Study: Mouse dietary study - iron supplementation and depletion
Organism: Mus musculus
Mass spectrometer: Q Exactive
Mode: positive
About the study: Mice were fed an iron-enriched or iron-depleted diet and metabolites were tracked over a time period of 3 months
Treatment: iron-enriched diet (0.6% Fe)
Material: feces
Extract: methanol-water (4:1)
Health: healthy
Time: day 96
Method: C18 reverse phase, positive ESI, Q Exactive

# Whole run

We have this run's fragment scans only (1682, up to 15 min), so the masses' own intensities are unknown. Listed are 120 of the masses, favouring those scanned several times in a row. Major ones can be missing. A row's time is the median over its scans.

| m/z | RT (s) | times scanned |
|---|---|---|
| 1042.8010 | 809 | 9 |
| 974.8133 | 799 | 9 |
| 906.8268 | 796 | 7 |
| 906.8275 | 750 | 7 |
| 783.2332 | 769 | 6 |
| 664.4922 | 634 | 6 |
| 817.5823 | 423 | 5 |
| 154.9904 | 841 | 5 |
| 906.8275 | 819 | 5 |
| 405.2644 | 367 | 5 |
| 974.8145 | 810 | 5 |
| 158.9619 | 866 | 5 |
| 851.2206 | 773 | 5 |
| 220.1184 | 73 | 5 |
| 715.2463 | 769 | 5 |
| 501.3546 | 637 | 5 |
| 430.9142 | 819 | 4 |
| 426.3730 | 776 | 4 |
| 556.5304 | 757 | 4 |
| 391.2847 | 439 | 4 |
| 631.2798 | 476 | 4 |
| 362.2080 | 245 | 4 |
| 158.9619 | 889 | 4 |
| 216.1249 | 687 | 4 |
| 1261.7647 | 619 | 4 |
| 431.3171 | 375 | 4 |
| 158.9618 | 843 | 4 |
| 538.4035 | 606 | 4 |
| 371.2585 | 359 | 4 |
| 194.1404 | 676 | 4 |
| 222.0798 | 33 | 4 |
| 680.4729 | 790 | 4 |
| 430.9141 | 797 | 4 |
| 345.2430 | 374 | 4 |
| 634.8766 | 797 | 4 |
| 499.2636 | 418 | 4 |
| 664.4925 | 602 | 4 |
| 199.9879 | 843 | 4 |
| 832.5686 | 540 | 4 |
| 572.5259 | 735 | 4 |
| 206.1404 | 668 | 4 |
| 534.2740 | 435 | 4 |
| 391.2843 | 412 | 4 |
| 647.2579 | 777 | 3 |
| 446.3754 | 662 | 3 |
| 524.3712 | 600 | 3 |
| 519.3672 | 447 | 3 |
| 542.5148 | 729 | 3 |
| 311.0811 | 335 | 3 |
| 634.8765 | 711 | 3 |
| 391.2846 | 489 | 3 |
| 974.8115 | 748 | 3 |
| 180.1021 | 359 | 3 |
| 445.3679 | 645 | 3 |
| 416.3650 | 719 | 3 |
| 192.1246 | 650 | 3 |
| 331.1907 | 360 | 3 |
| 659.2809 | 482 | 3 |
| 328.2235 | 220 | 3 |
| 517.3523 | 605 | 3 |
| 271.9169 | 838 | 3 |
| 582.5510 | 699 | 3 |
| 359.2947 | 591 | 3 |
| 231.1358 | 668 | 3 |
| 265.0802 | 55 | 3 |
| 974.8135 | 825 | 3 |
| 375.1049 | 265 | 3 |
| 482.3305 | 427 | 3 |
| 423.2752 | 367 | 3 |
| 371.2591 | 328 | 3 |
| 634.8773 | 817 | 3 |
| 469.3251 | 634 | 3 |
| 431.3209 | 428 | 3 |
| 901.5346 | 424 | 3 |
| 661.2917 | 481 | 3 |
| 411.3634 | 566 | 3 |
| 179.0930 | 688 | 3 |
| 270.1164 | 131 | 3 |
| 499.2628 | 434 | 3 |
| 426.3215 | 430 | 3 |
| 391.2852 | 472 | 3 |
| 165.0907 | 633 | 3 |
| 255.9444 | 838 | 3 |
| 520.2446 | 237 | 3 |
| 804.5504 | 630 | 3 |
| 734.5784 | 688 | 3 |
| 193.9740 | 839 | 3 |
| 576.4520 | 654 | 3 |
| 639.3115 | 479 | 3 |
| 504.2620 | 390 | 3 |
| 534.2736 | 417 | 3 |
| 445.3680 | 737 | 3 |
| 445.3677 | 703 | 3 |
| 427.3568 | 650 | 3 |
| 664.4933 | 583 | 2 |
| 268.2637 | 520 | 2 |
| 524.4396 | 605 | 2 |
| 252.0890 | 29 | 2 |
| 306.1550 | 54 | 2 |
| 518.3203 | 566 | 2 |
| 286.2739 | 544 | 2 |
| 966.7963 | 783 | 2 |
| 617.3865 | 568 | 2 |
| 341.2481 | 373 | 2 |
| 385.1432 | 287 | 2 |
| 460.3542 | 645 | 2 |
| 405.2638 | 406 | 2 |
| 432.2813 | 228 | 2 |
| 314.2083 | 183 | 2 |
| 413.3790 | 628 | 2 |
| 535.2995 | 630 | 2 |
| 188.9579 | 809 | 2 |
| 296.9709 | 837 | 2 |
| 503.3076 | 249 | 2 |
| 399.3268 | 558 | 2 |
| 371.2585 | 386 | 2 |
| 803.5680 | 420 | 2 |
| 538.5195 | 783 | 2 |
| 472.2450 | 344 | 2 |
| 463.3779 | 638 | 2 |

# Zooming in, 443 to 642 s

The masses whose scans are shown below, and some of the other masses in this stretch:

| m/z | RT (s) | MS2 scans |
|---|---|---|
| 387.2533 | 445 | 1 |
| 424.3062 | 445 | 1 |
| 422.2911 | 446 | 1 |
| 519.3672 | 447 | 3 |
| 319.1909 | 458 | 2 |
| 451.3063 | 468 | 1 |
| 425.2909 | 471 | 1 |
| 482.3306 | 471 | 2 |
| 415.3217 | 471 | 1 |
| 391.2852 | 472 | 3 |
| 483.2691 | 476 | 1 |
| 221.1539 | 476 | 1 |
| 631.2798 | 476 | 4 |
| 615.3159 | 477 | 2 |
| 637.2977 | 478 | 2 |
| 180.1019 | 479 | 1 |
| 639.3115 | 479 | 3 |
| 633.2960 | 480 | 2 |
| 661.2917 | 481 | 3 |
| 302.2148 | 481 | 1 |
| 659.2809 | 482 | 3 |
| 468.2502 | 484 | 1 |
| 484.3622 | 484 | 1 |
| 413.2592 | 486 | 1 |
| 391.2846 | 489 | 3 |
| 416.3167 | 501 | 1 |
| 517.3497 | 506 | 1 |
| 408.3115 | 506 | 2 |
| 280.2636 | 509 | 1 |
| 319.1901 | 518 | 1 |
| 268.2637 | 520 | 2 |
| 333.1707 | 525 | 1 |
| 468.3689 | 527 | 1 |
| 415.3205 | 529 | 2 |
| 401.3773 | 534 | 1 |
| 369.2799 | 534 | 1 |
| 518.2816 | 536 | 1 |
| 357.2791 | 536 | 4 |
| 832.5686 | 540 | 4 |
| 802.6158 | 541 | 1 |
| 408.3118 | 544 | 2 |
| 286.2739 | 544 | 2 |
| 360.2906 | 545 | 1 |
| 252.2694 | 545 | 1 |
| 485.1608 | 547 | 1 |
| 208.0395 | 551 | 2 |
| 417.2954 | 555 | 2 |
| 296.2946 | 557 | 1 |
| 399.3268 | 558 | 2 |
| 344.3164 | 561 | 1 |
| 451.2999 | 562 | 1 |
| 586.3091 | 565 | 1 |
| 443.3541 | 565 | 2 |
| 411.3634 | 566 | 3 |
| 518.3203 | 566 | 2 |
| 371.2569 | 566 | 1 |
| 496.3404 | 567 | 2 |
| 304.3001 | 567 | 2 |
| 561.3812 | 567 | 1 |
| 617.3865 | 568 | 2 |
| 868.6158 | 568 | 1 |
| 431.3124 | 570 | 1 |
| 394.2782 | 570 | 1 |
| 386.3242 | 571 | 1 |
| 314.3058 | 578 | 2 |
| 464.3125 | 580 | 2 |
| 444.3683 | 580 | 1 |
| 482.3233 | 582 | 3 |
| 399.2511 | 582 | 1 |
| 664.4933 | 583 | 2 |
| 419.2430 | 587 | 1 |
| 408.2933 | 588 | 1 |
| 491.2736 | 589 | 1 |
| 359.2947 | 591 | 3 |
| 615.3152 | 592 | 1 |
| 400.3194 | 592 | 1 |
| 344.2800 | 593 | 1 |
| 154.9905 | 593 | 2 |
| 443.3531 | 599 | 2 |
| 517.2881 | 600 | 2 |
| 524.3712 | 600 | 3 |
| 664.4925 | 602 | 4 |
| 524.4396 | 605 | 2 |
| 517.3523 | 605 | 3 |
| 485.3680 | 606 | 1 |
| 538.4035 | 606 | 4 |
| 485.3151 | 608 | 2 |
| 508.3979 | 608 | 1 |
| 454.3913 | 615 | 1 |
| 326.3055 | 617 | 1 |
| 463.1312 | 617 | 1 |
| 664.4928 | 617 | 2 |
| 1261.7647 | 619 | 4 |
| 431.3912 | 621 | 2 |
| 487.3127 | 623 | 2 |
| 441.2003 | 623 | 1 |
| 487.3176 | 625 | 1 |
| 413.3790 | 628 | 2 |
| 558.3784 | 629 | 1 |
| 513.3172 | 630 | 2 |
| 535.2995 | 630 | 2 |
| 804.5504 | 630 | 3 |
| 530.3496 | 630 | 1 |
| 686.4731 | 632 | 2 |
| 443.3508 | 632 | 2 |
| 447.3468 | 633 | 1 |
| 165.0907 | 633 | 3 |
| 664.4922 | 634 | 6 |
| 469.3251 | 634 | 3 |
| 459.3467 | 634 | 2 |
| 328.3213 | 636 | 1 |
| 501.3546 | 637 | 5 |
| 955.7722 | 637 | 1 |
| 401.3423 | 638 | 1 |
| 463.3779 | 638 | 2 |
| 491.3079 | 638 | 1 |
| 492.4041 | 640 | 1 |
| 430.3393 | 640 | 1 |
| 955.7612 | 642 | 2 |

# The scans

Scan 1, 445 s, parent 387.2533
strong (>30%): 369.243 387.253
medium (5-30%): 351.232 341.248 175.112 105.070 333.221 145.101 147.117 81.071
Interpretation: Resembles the [M+H-2H2O]+ spectrum of Muricholic acid (CC(CCC(=O)O)C1CCC2C3C(O)C(O)C4CC(O)CCC4(C)C3CCC12C, m/z 373.2737); the precursor differs by +O -H2. 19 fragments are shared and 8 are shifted. Ion formula C24H35O4+. Treat the relationship as a lead only.
Peaks: 81.071 C6H9+; 105.070 C8H9+; 145.101 C11H13+; 147.117 C11H15+; 175.112 C12H15O+; 351.232 C24H31O2+ (loss of 2 H2O); 369.243 C24H33O3+ (loss of H2O); 387.253 C24H35O4+ (precursor)

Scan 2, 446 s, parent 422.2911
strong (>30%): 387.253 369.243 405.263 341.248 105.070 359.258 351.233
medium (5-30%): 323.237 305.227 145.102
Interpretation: Likely formula C24H36O5 ([M+NH4]+, ion C24H40NO5+). Confidence 0.95. Likely class: Steroids and steroid derivatives.
Peaks: 105.070 C8H9+; 145.102 C11H13+; 305.227 C23H29+; 323.237 C23H31O+; 341.248 C23H33O2+; 351.233 C24H31O2+; 359.258 C23H35O3+ (loss of CH5NO2); 369.243 C24H33O3+ (loss of 2 H2O + NH3); 387.253 C24H35O4+ (loss of H2O + NH3); 405.263 C24H37O5+ (loss of NH3)

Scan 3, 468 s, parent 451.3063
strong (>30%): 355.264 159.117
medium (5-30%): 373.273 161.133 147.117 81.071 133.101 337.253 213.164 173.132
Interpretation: Likely formula C26H42O6 ([M+H]+, ion C26H43O6+). Confidence 0.97. Likely class: Steroids and steroid derivatives.
Peaks: 81.071 C6H9+; 133.101 C10H13+; 147.117 C11H15+; 159.117 C12H15+; 161.133 C12H17+; 173.132 C13H17+; 213.164 C16H21+; 337.253 C24H33O+; 355.264 C24H35O2+; 373.273 C24H37O3+ (loss of C2H6O3)

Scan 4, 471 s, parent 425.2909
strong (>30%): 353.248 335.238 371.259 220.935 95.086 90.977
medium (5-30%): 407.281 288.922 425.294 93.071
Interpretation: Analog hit: a known compound | CC(CCC(=O)O)C1CCC2C3C(=O)C(O)C4CC(O)CCC4(C)C3CCC12C | [M+H]+ | delta +18.0106 | +H2O. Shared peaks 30, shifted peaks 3. Ion formula C24H41O6+. Treat the relationship as a lead only.
Peaks: 93.071 C7H9+; 95.086 C7H11+; 335.238 C24H31O+; 353.248 C24H33O2+; 371.259 C24H35O3+ (loss of 3 H2O); 407.281 C24H39O5+ (loss of H2O); 425.294 C24H41O6+ (precursor)

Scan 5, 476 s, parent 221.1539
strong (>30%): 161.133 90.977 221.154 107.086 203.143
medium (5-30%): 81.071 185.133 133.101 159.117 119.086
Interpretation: Likely formula C14H20O2 ([M+H]+, ion C14H21O2+). Confidence 0.84.
Peaks: 81.071 C6H9+ (loss of C8H12O2); 107.086 C8H11+ (loss of C6H10O2); 119.086 C9H11+ (loss of C5H10O2); 133.101 C10H13+ (loss of C4H8O2); 159.117 C12H15+ (loss of C2H6O2); 161.133 C12H17+ (loss of C2H4O2); 185.133 C14H17+ (loss of 2 H2O); 203.143 C14H19O+ (loss of H2O); 221.154 C14H21O2+ (precursor)

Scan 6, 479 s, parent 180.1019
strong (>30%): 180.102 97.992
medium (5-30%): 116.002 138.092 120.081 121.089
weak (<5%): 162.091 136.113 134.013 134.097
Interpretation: Tentative composition C10H14NO2+.

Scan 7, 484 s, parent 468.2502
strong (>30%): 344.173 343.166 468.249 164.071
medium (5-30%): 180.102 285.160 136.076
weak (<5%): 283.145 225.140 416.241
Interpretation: Ranked ion formulas (unconfirmed): C26H34N3O5+, score 0.81. Top candidate: [M+H]+ of C26H33N3O5. If C26H34N3O5+: peaks explained: 343.166 C19H23N2O4+, 285.160 C17H21N2O2+, 283.145 C17H19N2O2+, 180.102 C10H14NO2+, 164.071 C9H10NO2+, 136.076 C8H10NO+.

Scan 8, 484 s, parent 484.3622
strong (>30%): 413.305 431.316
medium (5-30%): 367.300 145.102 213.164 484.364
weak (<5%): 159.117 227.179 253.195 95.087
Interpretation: Likely formula C27H46O6 ([M+NH4]+, ion C27H50NO6+). Confidence 0.92. Likely class: Steroids and steroid derivatives.
Ranked candidates for C27H46O6 [M+NH4]+: 0.24 CC(CCC(O)C(C)C(=O)O)C1CCC2C3C(O)CC4CC(O)CCC4(C)C3CC(O)C12C; 0.13 CC(CCCC(CO)C(=O)O)C1CCC2C3C(O)CC4CC(O)CCC4(C)C3CC(O)C12C; 0.04 CC(CC(O)CC(C)C1CCC2C3C(O)CC4CC(O)CCC4(C)C3CC(O)C12C)C(=O)O; 0.03 CC(CCCC(C)C1CCC2C3C(O)CC4CC(O)C(O)CC4(C)C3CC(O)C12C)C(=O)O; 0.56 none of these
Peaks: 145.102 C11H13+; 159.117 C12H15+; 213.164 C16H21+; 227.179 C17H23+; 253.195 C19H25+; 367.300 C26H39O+; 413.305 C27H41O3+; 431.316 C27H43O4+ (loss of 2 H2O + NH3); 484.364 C27H50NO6+ (precursor)

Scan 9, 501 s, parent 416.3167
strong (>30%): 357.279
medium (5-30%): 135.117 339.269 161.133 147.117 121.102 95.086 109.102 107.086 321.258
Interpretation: Ion formula C26H42NO3+; adduct and structure open. Confidence 0.96. Likely class: Steroids and steroid derivatives.
Peaks: 95.086 C7H11+; 107.086 C8H11+; 109.102 C8H13+; 121.102 C9H13+; 135.117 C10H15+; 147.117 C11H15+; 161.133 C12H17+; 321.258 C24H33+; 339.269 C24H35O+ (loss of C2H7NO2); 357.279 C24H37O2+ (loss of C2H5NO)

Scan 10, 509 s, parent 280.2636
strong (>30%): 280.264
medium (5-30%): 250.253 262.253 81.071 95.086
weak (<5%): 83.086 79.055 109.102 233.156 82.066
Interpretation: Ion formula C18H34NO+; adduct and structure open. Confidence 0.98.
Peaks: 79.055 C6H7+; 81.071 C6H9+ (loss of C12H25NO); 82.066 C5H8N+ (loss of C13H26O); 83.086 C6H11+ (loss of C12H23NO); 95.086 C7H11+ (loss of C11H23NO); 109.102 C8H13+ (loss of C10H21NO); 250.253 C17H32N+ (loss of CH2O); 262.253 C18H32N+ (loss of H2O); 280.264 C18H34NO+ (precursor)

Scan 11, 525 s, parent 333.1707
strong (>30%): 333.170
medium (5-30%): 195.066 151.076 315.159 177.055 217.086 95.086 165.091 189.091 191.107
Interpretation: Ion formula C19H25O5+; adduct and structure open. Confidence 0.99.
Peaks: 95.086 C7H11+; 151.076 C9H11O2+ (loss of C10H14O3); 165.091 C10H13O2+ (loss of C9H12O3); 177.055 C10H9O3+ (loss of C9H16O2); 189.091 C12H13O2+ (loss of C7H12O3); 191.107 C12H15O2+ (loss of C7H10O3); 195.066 C10H11O4+ (loss of C9H14O); 217.086 C13H13O3+ (loss of C6H12O2); 315.159 C19H23O4+ (loss of H2O); 333.170 C19H25O5+ (precursor)

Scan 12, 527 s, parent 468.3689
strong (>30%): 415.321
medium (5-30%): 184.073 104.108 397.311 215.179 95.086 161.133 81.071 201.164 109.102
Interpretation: Ion formula C27H50NO5+; adduct and structure open. Confidence 1.00. Likely class: Steroids and steroid derivatives.
Peaks: 81.071 C6H9+; 95.086 C7H11+; 109.102 C8H13+; 161.133 C12H17+; 201.164 C15H21+; 397.311 C27H41O2+; 415.321 C27H43O3+ (loss of 2 H2O + NH3)

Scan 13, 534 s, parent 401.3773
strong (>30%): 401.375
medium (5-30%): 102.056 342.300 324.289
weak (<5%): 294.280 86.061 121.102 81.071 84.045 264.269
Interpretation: Low-mass fragments fit 121.102 C9H13+, 102.056 C4H8NO2+, 86.061 C4H8NO+, 84.045 C4H6NO+, 81.071 C6H9+.

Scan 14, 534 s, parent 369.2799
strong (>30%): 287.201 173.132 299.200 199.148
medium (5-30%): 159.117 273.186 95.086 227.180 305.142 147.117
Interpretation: Low-mass fragments fit 173.132 C13H17+, 159.117 C12H15+, 147.117 C11H15+, 95.086 C7H11+.

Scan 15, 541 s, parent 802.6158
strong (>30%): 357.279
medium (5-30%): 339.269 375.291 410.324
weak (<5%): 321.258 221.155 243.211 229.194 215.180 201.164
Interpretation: Tentative composition C48H84NO8+. This ion alone may not settle the call. Confidence 0.74.
Peaks: 221.155 C14H21O2+; 321.258 C24H33+; 339.269 C24H35O+; 357.279 C24H37O2+; 375.291 C24H39O3+

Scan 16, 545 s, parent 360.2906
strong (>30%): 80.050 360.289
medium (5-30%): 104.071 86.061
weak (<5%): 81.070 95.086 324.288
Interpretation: Likely formula C23H38NO2 ([M]+, ion C23H38NO2+). Confidence 0.84.
Peaks: 80.050 C5H6N+; 81.070 C6H9+; 86.061 C4H8NO+; 104.071 C4H10NO2+; 360.289 C23H38NO2+ (precursor)

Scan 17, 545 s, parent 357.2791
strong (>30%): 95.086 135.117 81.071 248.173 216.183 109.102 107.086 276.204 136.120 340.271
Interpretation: Ion formula C24H37O2+; adduct and structure open.

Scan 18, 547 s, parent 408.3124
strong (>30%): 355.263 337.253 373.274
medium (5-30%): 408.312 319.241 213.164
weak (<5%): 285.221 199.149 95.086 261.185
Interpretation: Likely formula C24H38O4 ([M+NH4]+, ion C24H42NO4+). Confidence 0.95. Likely class: Steroids and steroid derivatives.
Ranked candidates for C24H38O4 [M+NH4]+: 0.28 12alpha-hydroxy-3-oxo-5beta-cholan-24-oate, CC(CCC(=O)O)C1CCC2C3CCC4CC(=O)CCC4(C)C3CC(O)C12C; 0.21 7alpha-hydroxy-3-oxo-5beta-cholan-24-oate, CC(CCC(=O)O)C1CCC2C3C(O)CC4CC(=O)CCC4(C)C3CCC12C; 0.03 CC(CCC(=O)O)C1CCC2C3CC(=O)C4CC(O)CCC4(C)C3CCC12C; 0.48 none of these
Peaks: 95.086 C7H11+; 199.149 C15H19+; 213.164 C16H21+; 261.185 C17H25O2+ (loss of C7H17NO2); 337.253 C24H33O+; 355.263 C24H35O2+ (loss of 2 H2O + NH3); 373.274 C24H37O3+ (loss of H2O + NH3); 408.312 C24H42NO4+ (precursor)

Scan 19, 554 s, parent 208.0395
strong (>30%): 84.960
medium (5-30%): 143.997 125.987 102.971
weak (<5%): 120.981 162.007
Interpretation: Likely calcium adduct ion: CaC7H10N3O2+. Confidence 0.80.

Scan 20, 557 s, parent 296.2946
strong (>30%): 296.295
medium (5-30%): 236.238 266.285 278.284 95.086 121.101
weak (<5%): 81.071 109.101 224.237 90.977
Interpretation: Ion formula C19H38NO+; adduct and structure open. Confidence 1.00.
Peaks: 81.071 C6H9+; 95.086 C7H11+; 109.101 C8H13+ (loss of C11H25NO); 121.101 C9H13+; 224.237 C15H30N+ (loss of C4H8O); 236.238 C16H30N+ (loss of C3H8O); 266.285 C18H36N+ (loss of CH2O); 296.295 C19H38NO+ (precursor)

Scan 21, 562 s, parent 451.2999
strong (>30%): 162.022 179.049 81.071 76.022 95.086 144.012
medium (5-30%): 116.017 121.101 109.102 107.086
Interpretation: Likely formula C25H42N2O3S ([M+H]+, ion C25H43N2O3S+). Confidence 0.77. Likely class: Carboxylic acids and derivatives.
Ranked candidates for C25H42N2O3S [M+H]+: 0.47 S-[(2E,6E,10E)-geranylgeranyl]-cysteinylglycine, CC(C)=CCCC(C)=CCCC(C)=CCCC(C)=CCSCC(N)C(=O)NCC(=O)O; 0.53 none of these
Peaks: 76.022 C2H6NS+; 81.071 C6H9+; 95.086 C7H11+; 107.086 C8H11+; 109.102 C8H13+; 116.017 C4H6NOS+; 121.101 C9H13+; 144.012 C5H6NO2S+; 162.022 C5H8NO3S+

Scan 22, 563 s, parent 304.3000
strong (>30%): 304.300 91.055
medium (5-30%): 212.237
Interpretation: Benzododecinium, CCCCCCCCCCCC[N+](C)(C)Cc1ccccc1 or a close isomer (C21H38N, [M]+). Confidence 0.97. Likely class: Benzene and substituted derivatives.
Peaks: 91.055 C7H7+; 212.237 C14H30N+ (loss of C7H8); 304.300 C21H38N+ (precursor)

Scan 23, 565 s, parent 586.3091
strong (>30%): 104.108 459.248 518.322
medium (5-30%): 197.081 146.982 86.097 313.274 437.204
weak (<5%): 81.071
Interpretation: Low-mass fragments fit 104.108 C5H14NO+, 86.097 C5H12N+.

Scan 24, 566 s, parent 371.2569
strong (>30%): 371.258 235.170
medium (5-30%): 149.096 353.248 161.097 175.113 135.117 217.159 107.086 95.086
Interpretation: Likely 3-oxochola-4,6-dien-24-oate, CC(CCC(=O)O)C1CCC2C3C=CC4=CC(=O)CCC4(C)C3CCC12C (C24H34O3, [M+H]+). Confidence 0.86. Likely class: Steroids and steroid derivatives.
Ranked candidates for C24H34O3 [M+H]+: 0.86 3-oxochola-4,6-dien-24-oate, CC(CCC(=O)O)C1CCC2C3C=CC4=CC(=O)CCC4(C)C3CCC12C; 0.14 none of these
Peaks: 95.086 C7H11+; 107.086 C8H11+; 135.117 C10H15+; 149.096 C10H13O+; 161.097 C11H13O+; 175.113 C12H15O+ (loss of C12H20O2); 217.159 C15H21O+ (loss of C9H14O2); 235.170 C15H23O2+ (loss of C9H12O); 353.248 C24H33O2+ (loss of H2O); 371.258 C24H35O3+ (precursor)

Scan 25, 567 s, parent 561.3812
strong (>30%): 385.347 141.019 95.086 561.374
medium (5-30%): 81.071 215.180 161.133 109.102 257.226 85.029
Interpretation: Tentative composition C33H53O7+. Confidence 0.53.
Peaks: 81.071 C6H9+; 85.029 C4H5O2+; 95.086 C7H11+; 109.102 C8H13+; 141.019 C6H5O4+; 161.133 C12H17+; 215.180 C16H23+; 257.226 C19H29+; 385.347 C27H45O+ (loss of C6H8O6); 561.374 C33H53O7+ (precursor)

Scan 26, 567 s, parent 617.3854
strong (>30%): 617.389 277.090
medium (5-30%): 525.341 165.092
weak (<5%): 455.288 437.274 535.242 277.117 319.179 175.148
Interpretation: Tentative composition C30H58NaO11+. A better scan would help confirm this. Confidence 0.71.
Peaks: 165.092 C10H13O2+; 175.148 C13H19+; 277.090 C9H18NaO8+; 437.274 C21H41O9+ (loss of C9H17NaO2); 455.288 C21H43O10+ (loss of C9H15NaO); 525.341 C27H50NaO8+ (loss of C3H8O3); 617.389 C30H58NaO11+ (precursor)

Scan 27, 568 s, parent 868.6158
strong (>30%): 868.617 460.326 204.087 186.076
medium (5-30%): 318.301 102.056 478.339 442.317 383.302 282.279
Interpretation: Low-mass fragments fit 102.056 C4H8NO2+.

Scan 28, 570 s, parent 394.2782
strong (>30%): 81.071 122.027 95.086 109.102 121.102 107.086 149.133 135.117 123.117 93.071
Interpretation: Tentatively S-geranylgeranyl-cysteine, CC(C)=CCCC(C)=CCCC(C)=CCCC(C)=CCSCC(N)C(=O)O (C23H39NO2S, [M+H]+). Confidence 0.59. Likely class: Prenol lipids.
Ranked candidates for C23H39NO2S [M+H]+: 0.59 S-geranylgeranyl-cysteine, CC(C)=CCCC(C)=CCCC(C)=CCCC(C)=CCSCC(N)C(=O)O; 0.06 CC(C)=CCCC(C)=CCC(C=C(C)CCC=C(C)C)SCC(N)C(=O)O; 0.05 CC(C)=CCCC(C)=CCCC(C)=CCCC(C)=CCNC(CS)C(=O)O; 0.03 CC(C)=CCCC(C)=CCCC(C)=CCCC(C)=CCOC(=O)C(N)CS; 0.27 none of these
Peaks: 81.071 C6H9+; 93.071 C7H9+; 95.086 C7H11+; 107.086 C8H11+; 109.102 C8H13+; 121.102 C9H13+; 122.027 C3H8NO2S+; 123.117 C9H15+; 135.117 C10H15+; 149.133 C11H17+

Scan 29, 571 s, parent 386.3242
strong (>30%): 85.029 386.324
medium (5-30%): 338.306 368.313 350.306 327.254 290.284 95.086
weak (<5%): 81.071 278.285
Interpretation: Low-mass fragments fit 95.086 C7H11+, 85.029 C4H5O2+.

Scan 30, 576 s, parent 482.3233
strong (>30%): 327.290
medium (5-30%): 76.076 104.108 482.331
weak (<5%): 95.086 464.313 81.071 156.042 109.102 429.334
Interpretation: Likely formula C23H48NO7P ([M+H]+, ion C23H49NO7P+). Confidence 0.99. Likely class: Glycerophospholipids.
Ranked candidates for C23H48NO7P [M+H]+: 0.17 CCCCCCCCCCCCCCCCC(=O)OCC(O)COP(=O)(O)OCCNC (in silico); 0.83 none of these
Peaks: 76.076 C3H10NO+; 95.086 C7H11+; 104.108 C5H14NO+; 327.290 C20H39O3+ (loss of C3H10NO4P); 482.331 C23H49NO7P+ (precursor)

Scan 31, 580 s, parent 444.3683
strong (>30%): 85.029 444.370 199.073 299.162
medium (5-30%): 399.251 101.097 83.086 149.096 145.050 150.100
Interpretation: [M+H]+ of CAR 18:0;O, C25H49NO5 (rule-based lipid annotation). Only the carbons, unsaturation and extra oxygens of the chain are known.
Peaks: 83.086 C6H11+; 85.029 C4H5O2+; 101.097 C6H13O+; 145.050 C6H9O4+; 149.096 C10H13O+; 444.370 C25H50NO5+ (precursor)

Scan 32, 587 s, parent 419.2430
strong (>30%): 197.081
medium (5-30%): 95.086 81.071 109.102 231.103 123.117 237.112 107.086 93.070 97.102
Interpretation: Ion formula C24H35O6+; adduct and structure open. Confidence 1.00. Likely class: Prenol lipids.
Peaks: 81.071 C6H9+; 93.070 C7H9+; 95.086 C7H11+; 97.102 C7H13+; 107.086 C8H11+; 109.102 C8H13+; 123.117 C9H15+; 197.081 C10H13O4+; 231.103 C14H15O3+ (loss of C10H20O3); 237.112 C13H17O4+ (loss of C11H18O2)

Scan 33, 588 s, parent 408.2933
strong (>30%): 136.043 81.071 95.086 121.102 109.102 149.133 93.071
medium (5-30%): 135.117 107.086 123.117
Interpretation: Likely formula C24H41NO2S ([M+H]+, ion C24H42NO2S+). Confidence 0.97. Likely class: Prenol lipids.
Ranked candidates for C24H41NO2S [M+H]+: 0.37 COC(=O)C(N)CSCC=C(C)CCC=C(C)CCC=C(C)CCC=C(C)C; 0.04 COC(=O)C(CS)NCC=C(C)CCC=C(C)CCC=C(C)CCC=C(C)C; 0.03 COC(=O)C(N)CSC(C=C(C)CCC=C(C)C)CC=C(C)CCC=C(C)C; 0.56 none of these
Peaks: 81.071 C6H9+; 93.071 C7H9+; 95.086 C7H11+; 107.086 C8H11+; 109.102 C8H13+; 121.102 C9H13+; 123.117 C9H15+; 135.117 C10H15+; 136.043 C4H10NO2S+; 149.133 C11H17+

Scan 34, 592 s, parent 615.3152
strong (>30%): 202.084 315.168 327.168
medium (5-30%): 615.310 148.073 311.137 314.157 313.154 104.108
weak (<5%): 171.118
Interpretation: Likely formula C33H44N4O6 ([M+Na]+, ion C33H44N4NaO6+). Confidence 0.96. Likely class: Tetrapyrroles and derivatives.
Ranked candidates for C33H44N4O6 [M+Na]+: 0.14 C=CC1=C(C)C(Cc2[nH]c(CC3=C(CCC(=O)O)C(C)C(=CC4NC(=O)C(C)C4CC)N3)c(CCC(=O)O)c2C)NC1=O; 0.86 none of these
Peaks: 104.108 C5H14NO+; 148.073 C7H11NNaO+; 171.118 C13H15+; 202.084 C10H13NNaO2+; 313.154 C16H22N2NaO3+; 615.310 C33H44N4NaO6+ (precursor)

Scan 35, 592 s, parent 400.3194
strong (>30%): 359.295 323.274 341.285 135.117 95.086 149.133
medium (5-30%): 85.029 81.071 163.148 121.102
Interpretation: Ion formula C26H42NO2+; adduct and structure open. Confidence 0.97. Likely class: Steroids and steroid derivatives.
Peaks: 81.071 C6H9+; 85.029 C4H5O2+; 95.086 C7H11+; 121.102 C9H13+; 135.117 C10H15+; 149.133 C11H17+; 163.148 C12H19+; 323.274 C24H35+ (loss of C2H7NO2); 341.285 C24H37O+ (loss of C2H5NO); 359.295 C24H39O2+ (loss of C2H3N)

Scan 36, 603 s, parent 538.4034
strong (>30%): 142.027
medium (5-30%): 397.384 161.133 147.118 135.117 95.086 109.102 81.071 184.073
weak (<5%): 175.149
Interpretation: Ion formula C31H57NO4P+; adduct and structure open. Confidence 1.00. Likely class: Steroids and steroid derivatives.
Peaks: 81.071 C6H9+; 95.086 C7H11+; 109.102 C8H13+; 135.117 C10H15+; 142.027 C2H9NO4P+; 147.118 C11H15+; 161.133 C12H17+; 175.149 C13H19+; 184.073 C5H15NO4P+; 397.384 C29H49+ (loss of C2H8NO4P)

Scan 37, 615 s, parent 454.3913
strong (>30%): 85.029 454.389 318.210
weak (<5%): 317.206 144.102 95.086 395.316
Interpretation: acylcarnitine; CAR 20:1; C27H51NO4; [M+H]+.
Peaks: 85.029 C4H5O2+; 454.389 C27H52NO4+ (precursor)

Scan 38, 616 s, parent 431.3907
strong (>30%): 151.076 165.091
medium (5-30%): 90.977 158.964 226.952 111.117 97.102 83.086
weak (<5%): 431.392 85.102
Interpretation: Ion formula C29H51O2+; adduct and structure open. Confidence 1.00. Likely class: Prenol lipids.
Peaks: 83.086 C6H11+; 97.102 C7H13+; 111.117 C8H15+; 151.076 C9H11O2+; 165.091 C10H13O2+; 431.392 C29H51O2+ (precursor)

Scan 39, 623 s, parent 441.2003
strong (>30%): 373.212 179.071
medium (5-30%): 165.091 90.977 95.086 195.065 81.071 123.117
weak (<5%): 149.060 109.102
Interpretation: Low-mass fragments fit 123.117 C9H15+, 95.086 C7H11+, 81.071 C6H9+.

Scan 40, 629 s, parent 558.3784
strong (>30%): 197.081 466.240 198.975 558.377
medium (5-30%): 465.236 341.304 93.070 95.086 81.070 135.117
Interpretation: Low-mass fragments fit 135.117 C10H15+, 95.086 C7H11+, 93.070 C7H9+, 81.070 C6H9+.

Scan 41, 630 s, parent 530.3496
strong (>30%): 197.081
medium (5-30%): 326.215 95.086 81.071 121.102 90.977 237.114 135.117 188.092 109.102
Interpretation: Tentative composition C31H48NO6+. Confidence 0.70.
Peaks: 81.071 C6H9+; 95.086 C7H11+; 109.102 C8H13+; 121.102 C9H13+; 135.117 C10H15+; 188.092 C8H14NO4+; 197.081 C10H13O4+; 237.114 C13H17O4+

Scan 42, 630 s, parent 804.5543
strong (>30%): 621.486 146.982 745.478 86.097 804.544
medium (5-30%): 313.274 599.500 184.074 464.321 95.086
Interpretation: Tentatively the lipid PC 36:4 (C44H80NO8P, [M+Na]+). Confidence 0.58.
Peaks: 86.097 C5H12N+; 95.086 C7H11+; 146.982 C2H5NaO4P+; 313.274 C19H37O3+; 599.500 C37H68NaO4+; 745.478 C41H71NaO8P+ (loss of C3H9N)

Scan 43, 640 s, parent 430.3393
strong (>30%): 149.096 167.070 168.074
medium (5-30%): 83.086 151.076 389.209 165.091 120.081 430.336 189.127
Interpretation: Low-mass fragments fit 120.081 C8H10N+, 83.086 C6H11+.

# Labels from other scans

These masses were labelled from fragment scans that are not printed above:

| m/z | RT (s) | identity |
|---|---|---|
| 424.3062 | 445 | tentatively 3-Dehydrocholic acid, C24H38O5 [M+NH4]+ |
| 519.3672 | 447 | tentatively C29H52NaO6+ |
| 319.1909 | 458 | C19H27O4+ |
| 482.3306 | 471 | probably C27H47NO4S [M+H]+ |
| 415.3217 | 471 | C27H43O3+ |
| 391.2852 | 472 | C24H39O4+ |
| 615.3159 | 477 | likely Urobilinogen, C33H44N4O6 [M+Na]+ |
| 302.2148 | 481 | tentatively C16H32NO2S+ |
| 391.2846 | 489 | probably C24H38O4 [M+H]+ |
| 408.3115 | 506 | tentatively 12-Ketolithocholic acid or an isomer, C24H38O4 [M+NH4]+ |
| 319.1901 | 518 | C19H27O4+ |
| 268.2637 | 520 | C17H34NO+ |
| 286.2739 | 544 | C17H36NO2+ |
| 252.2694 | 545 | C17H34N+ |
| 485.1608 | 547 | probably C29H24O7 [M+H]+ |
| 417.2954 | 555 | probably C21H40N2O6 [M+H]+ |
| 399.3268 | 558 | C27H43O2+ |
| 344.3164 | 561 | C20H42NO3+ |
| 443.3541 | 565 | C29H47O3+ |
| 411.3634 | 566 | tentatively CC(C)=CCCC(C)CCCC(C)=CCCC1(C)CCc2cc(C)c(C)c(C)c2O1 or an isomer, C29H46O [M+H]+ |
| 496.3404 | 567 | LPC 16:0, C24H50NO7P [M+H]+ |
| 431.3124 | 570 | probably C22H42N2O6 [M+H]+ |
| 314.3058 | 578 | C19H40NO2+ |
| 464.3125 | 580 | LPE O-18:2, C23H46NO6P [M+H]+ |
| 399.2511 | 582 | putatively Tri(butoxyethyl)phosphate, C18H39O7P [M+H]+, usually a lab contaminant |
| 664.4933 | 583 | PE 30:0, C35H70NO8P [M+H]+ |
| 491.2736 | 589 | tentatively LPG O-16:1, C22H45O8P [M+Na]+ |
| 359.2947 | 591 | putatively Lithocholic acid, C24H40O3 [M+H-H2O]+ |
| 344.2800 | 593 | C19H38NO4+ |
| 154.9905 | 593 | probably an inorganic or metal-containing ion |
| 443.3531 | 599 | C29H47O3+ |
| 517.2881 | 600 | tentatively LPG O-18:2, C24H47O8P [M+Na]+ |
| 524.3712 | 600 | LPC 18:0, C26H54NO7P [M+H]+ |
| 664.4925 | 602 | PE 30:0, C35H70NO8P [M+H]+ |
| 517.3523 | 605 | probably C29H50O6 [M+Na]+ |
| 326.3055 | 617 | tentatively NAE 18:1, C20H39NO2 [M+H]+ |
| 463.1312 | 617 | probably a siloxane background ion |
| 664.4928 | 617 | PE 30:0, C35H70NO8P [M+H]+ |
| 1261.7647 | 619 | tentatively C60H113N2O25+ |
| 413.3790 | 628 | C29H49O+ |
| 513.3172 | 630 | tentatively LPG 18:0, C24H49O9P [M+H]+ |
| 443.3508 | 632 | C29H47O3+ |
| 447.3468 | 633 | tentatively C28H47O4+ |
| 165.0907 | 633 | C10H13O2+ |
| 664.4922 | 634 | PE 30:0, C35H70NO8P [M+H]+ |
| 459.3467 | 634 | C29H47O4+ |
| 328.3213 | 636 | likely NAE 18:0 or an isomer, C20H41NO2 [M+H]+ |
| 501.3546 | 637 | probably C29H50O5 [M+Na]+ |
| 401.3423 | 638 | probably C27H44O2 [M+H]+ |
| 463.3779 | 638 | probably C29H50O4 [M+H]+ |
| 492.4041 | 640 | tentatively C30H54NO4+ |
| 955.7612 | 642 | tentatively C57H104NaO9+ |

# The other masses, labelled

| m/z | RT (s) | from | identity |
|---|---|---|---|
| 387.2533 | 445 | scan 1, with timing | probably [M+H-H2O]+ of the molecule that gives 422.2911 (C24H36O5) |
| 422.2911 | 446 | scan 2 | probably C24H36O5 [M+NH4]+ |
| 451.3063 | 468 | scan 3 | probably C26H42O6 [M+H]+ |
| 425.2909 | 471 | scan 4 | C24H41O6+ |
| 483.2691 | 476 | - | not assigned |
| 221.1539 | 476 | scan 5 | probably C14H20O2 [M+H]+ |
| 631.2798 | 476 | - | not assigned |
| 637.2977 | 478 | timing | probably [M+2Na-H]+ of the molecule that gives 615.3159 (likely Urobilinogen) |
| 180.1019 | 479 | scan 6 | tentatively C10H14NO2+ |
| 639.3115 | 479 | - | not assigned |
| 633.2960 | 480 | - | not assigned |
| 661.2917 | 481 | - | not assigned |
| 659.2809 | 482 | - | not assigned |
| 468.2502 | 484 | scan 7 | not assigned |
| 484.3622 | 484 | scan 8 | probably C27H46O6 [M+NH4]+ |
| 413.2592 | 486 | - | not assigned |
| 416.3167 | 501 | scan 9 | C26H42NO3+ |
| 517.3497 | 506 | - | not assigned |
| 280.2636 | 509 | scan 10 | C18H34NO+ |
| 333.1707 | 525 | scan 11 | C19H25O5+ |
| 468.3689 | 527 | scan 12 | C27H50NO5+ |
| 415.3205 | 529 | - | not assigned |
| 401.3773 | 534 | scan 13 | not assigned |
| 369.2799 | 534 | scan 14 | not assigned |
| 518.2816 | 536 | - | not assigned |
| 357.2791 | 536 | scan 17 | probably C24H37O2+ |
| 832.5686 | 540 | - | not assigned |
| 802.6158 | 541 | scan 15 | tentatively C48H84NO8+ |
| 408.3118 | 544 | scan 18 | probably C24H38O4 [M+NH4]+ |
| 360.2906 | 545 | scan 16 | probably C23H38NO2 [M]+ |
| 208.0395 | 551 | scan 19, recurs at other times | probably a calcium adduct ion (perhaps background, or a peak's tail) |
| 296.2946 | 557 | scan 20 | C19H38NO+ |
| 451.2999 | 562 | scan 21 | probably C25H42N2O3S [M+H]+ |
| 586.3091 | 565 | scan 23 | not assigned |
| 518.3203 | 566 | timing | probably [M+Na]+ of the molecule that gives 496.3404 (LPC 16:0) |
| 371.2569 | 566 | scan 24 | likely 3-oxochola-4,6-dien-24-oate, C24H34O3 [M+H]+ |
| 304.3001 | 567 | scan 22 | Benzododecinium or an isomer, C21H38N [M]+, usually a lab contaminant |
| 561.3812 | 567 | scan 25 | tentatively C33H53O7+ |
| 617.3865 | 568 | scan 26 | tentatively C30H58NaO11+ |
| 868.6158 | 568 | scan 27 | not assigned |
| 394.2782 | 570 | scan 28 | tentatively S-geranylgeranyl-cysteine, C23H39NO2S [M+H]+ |
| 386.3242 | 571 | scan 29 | not assigned |
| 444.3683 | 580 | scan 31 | CAR 18:0;O, C25H49NO5 [M+H]+ |
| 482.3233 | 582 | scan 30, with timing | probably C23H48NO7P [M+H]+, though it may just be [M+K]+ of the molecule that gives 444.3683 (CAR 18:0;O) |
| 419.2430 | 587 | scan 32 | C24H35O6+ |
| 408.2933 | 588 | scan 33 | probably C24H41NO2S [M+H]+ |
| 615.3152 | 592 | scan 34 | probably C33H44N4O6 [M+Na]+ |
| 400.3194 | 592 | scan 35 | C26H42NO2+ |
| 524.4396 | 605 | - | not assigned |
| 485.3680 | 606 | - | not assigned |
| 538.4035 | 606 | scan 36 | C31H57NO4P+ |
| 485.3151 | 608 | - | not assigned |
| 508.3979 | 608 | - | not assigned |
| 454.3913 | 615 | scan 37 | CAR 20:1, C27H51NO4 [M+H]+ |
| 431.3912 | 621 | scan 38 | C29H51O2+ |
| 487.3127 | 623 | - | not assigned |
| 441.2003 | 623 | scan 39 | not assigned |
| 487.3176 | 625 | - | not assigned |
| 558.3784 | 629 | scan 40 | not assigned |
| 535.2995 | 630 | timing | probably [M+Na]+ of the molecule that gives 513.3172 (tentatively LPG 18:0) |
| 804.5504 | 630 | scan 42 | tentatively PC 36:4, C44H80NO8P [M+Na]+ |
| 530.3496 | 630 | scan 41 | tentatively C31H48NO6+ |
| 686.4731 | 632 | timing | probably [M+Na]+ of the molecule that gives 664.4922 (PE 30:0) |
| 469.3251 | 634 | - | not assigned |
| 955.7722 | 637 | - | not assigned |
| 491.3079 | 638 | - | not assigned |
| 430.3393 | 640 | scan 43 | not assigned |

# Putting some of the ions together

- At 446 s, 2 masses probably come from one molecule, C24H36O5: 422.2911 [M+NH4]+ and 387.2533 [M+H-H2O]+.
- At 477 s, 2 masses probably come from one molecule, likely Urobilinogen (C33H44N4O6): 615.3159 [M+Na]+ and 637.2977 [M+2Na-H]+.
- At 567 s, 2 masses probably come from one molecule, LPC 16:0 (C24H50NO7P): 496.3404 [M+H]+ and 518.3203 [M+Na]+.
- At 630 s, 2 masses probably come from one molecule, tentatively LPG 18:0 (C24H49O9P): 513.3172 [M+H]+ and 535.2995 [M+Na]+.
- At 634 s, 2 masses probably come from one molecule, PE 30:0 (C35H70NO8P): 664.4922 [M+H]+ and 686.4731 [M+Na]+.